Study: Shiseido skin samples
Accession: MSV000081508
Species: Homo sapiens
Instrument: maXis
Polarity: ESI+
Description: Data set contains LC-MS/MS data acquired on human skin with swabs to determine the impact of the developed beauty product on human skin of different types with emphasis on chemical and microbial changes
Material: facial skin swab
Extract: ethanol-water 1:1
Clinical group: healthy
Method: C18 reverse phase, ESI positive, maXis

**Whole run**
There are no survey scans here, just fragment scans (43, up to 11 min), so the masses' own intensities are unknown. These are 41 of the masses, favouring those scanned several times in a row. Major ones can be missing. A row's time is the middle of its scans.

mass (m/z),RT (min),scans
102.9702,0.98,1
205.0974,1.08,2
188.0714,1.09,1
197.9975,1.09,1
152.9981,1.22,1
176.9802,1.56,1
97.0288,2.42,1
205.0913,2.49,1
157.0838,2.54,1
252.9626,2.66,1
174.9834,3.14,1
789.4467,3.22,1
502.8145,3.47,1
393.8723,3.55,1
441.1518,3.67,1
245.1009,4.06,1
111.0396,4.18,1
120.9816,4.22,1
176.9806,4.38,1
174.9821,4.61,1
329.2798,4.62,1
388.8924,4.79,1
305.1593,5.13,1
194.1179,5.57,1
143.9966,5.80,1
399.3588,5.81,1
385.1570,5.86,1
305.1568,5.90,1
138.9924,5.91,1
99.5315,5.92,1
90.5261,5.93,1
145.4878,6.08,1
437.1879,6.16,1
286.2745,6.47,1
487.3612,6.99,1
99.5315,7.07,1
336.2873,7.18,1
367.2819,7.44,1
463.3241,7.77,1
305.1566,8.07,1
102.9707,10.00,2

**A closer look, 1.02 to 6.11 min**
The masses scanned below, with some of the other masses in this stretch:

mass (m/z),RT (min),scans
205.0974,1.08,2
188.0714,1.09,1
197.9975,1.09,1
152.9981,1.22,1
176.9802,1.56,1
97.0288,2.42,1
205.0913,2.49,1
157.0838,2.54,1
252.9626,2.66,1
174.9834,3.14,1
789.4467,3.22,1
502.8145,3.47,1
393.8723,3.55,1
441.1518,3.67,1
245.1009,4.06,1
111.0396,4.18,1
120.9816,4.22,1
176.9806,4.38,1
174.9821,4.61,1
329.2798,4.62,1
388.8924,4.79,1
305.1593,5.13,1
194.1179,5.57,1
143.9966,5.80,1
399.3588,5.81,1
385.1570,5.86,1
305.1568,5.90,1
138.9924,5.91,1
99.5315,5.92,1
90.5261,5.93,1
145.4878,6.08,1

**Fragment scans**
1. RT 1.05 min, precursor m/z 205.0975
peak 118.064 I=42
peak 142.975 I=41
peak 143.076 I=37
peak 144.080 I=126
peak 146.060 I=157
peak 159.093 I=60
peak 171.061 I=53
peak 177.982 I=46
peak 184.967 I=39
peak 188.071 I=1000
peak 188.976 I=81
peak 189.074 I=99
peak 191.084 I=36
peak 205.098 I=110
Likely Tryptophan, NC(Cc1c[nH]c2ccccc12)C(=O)O (C11H12N2O2, [M+H]+).
Possible structures for C11H12N2O2 [M+H]+ (probability):
- Tryptophan, NC(Cc1c[nH]c2ccccc12)C(=O)O (81%)
- not listed (19%)
Peak assignments:
- 118.064 = C8H8N+ (C3H5NO2 lost)
- 144.080 = C10H10N+ (CH3NO2 lost)
- 146.060 = C9H8NO+ (C2H5NO lost)
- 159.093 = C10H11N2+ tryptophan immonium
- 188.071 = C11H10NO2+ (NH3 lost)
- 205.098 = precursor

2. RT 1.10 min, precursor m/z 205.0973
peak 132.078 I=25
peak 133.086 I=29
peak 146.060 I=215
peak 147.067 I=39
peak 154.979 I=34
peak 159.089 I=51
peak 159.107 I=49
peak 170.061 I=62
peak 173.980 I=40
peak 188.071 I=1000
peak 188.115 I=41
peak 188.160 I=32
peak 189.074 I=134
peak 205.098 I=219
Likely Tryptophan, NC(Cc1c[nH]c2ccccc12)C(=O)O (C11H12N2O2, [M+H]+). This scan alone may not settle the call.
Possible structures for C11H12N2O2 [M+H]+ (probability):
- Tryptophan, NC(Cc1c[nH]c2ccccc12)C(=O)O (72%)
- not listed (28%)
Peak assignments:
- 146.060 = C9H8NO+ (C2H5NO lost)
- 170.061 = C11H8NO+ (H2O + NH3 lost)
- 188.071 = C11H10NO2+ (NH3 lost)
- 205.098 = precursor

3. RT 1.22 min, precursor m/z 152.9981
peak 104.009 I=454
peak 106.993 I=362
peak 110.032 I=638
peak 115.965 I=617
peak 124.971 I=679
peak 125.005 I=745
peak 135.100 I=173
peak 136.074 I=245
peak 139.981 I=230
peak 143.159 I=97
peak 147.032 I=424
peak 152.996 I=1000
Precursor loses CH2O2 to 106.993. Formula: undetermined. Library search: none.

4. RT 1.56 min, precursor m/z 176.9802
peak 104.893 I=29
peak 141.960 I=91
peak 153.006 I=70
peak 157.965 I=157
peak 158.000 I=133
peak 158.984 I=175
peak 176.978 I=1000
Reads as inorganic or metal-containing ion. This scan alone may not settle the call.

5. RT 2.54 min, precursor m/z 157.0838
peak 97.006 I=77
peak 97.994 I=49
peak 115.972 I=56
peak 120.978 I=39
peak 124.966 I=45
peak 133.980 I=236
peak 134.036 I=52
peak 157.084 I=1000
Ion formula probably C6H14NaO3+. This scan alone may not settle the call.

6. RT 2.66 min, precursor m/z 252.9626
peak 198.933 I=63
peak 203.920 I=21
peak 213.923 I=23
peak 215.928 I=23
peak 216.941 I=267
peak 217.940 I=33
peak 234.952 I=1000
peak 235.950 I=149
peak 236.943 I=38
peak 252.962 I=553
Reads as inorganic or metal-containing ion.

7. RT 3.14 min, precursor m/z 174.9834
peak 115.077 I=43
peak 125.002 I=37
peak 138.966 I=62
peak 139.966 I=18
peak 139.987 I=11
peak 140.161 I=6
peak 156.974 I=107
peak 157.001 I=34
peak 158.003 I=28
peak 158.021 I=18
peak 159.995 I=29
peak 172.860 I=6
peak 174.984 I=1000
Reads as inorganic or metal-containing ion. This scan alone may not settle the call.

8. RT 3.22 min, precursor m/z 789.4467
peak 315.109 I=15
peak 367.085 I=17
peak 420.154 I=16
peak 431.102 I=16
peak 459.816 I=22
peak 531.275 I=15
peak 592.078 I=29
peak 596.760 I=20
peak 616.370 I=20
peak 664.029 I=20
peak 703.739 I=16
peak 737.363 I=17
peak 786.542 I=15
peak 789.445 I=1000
Ion formula probably C34H70NaO18+. Another ion of the same compound would help confirm this.

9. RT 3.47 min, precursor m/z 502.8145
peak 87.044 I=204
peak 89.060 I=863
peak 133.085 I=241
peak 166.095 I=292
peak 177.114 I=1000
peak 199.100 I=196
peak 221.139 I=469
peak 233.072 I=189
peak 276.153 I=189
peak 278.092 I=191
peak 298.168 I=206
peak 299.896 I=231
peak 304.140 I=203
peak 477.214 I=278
Small ions: 89.060 C4H9O2+, 87.044 C4H7O2+. Commonly read as 89.060 (polyethylene glycol unit), though other structures fit. Formula: undetermined. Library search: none.

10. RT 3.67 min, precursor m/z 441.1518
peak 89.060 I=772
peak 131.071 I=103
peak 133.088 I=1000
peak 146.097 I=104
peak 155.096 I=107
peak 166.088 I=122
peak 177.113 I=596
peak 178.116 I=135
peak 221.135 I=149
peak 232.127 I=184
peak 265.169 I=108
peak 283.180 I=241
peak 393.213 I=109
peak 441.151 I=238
Tentatively syringaresinol, COc1cc(C2OCC3C(c4cc(OC)c(O)c(OC)c4)OCC23)cc(OC)c1O or a related isomer (C22H26O8, [M+Na]+). Another ion of the same compound would help confirm this.
Peak assignments:
- 89.060 = C4H9O2+
- 131.071 = C6H11O3+
- 133.088 = C6H13O3+
- 177.113 = C8H17O4+
- 221.135 = C17H17+
- 441.151 = precursor

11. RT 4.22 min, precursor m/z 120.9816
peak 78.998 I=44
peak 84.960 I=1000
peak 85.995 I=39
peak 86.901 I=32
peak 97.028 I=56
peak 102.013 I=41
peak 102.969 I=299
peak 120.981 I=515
Probably not a sample metabolite as such: calcium adduct ion, CaCH5O4+. This scan alone may not settle the call.

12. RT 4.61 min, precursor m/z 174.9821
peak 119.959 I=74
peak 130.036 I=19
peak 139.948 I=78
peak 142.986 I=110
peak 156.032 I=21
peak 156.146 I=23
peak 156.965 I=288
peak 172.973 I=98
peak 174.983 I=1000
Reads as inorganic or metal-containing ion. This scan alone may not settle the call.

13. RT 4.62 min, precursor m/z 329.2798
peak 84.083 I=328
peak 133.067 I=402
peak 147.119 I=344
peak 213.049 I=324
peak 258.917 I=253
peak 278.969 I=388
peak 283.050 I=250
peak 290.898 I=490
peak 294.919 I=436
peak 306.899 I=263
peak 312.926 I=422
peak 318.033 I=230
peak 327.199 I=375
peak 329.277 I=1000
Ion formula probably C18H37N2O3+. This scan alone may not settle the call. Some main peaks are unassigned, so the spectrum may be mixed.

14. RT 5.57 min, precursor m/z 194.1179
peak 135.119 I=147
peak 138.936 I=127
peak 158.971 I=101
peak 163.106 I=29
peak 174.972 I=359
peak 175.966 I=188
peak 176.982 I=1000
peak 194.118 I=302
Reads as inorganic or metal-containing ion.

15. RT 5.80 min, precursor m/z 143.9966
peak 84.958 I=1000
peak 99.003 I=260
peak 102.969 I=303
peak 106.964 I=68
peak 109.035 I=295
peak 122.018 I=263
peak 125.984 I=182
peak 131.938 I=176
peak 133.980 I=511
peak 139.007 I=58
Reads as inorganic or metal-containing ion.

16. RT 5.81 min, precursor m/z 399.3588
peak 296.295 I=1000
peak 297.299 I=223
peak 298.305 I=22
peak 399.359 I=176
[M+H]+ of C23H46N2O3; probably pendecamaine, CCCCCCCCCCCCCCCC(=O)NCCC[N+](C)(C)CC(=O)[O-] or a near isomer. Likely class: Carboxylic acids and derivatives.
Peak assignments:
- 296.295 = C19H38NO+
- 399.359 = precursor

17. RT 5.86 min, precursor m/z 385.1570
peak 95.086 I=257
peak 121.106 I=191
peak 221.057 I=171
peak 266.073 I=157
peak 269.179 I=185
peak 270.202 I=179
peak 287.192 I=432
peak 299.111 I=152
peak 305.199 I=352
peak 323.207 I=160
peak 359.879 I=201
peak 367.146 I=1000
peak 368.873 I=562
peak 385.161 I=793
Precursor loses H2O to 367.146, SO3 to 305.199. Small ions: 95.086 C7H11+. Formula: undetermined. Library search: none.

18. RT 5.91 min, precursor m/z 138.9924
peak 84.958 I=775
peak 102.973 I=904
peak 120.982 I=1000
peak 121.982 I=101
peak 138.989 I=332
Probably not a sample metabolite as such: calcium adduct ion, CaCH7O5+.

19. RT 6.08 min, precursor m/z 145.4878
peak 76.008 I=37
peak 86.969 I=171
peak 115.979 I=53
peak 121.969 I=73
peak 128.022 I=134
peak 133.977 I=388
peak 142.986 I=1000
Reads as inorganic or metal-containing ion.

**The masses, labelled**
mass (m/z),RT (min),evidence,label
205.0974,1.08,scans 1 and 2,"likely Tryptophan, C11H12N2O2 [M+H]+"
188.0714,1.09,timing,probably [M+H-NH3]+ of the molecule that gives 205.0974 (likely Tryptophan)
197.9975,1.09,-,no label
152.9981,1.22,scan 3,no label
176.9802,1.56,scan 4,probably an inorganic or metal-containing ion
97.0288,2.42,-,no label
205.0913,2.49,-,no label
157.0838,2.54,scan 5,tentatively C6H14NaO3+
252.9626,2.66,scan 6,probably an inorganic or metal-containing ion
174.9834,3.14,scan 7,probably an inorganic or metal-containing ion
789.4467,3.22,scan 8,tentatively C34H70NaO18+
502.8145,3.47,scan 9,no label
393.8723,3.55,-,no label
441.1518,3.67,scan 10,"tentatively syringaresinol or an isomer, C22H26O8 [M+Na]+"
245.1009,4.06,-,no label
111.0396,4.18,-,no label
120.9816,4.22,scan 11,probably a calcium adduct ion
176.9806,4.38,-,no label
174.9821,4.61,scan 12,probably an inorganic or metal-containing ion
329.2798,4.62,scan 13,tentatively C18H37N2O3+ (the spectrum may be mixed)
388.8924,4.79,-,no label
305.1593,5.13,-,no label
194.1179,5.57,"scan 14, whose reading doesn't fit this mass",no label
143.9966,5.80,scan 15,probably an inorganic or metal-containing ion
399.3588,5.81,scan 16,"likely pendecamaine or an isomer, C23H46N2O3 [M+H]+, usually a lab contaminant"
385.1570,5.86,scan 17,no label
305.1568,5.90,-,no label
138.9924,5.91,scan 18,probably a calcium adduct ion
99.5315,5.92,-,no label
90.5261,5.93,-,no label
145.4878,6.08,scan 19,probably an inorganic or metal-containing ion

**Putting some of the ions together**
- At 1.08 min, 2 masses probably come from one molecule, likely Tryptophan (C11H12N2O2): 205.0974 [M+H]+ and 188.0714 [M+H-NH3]+.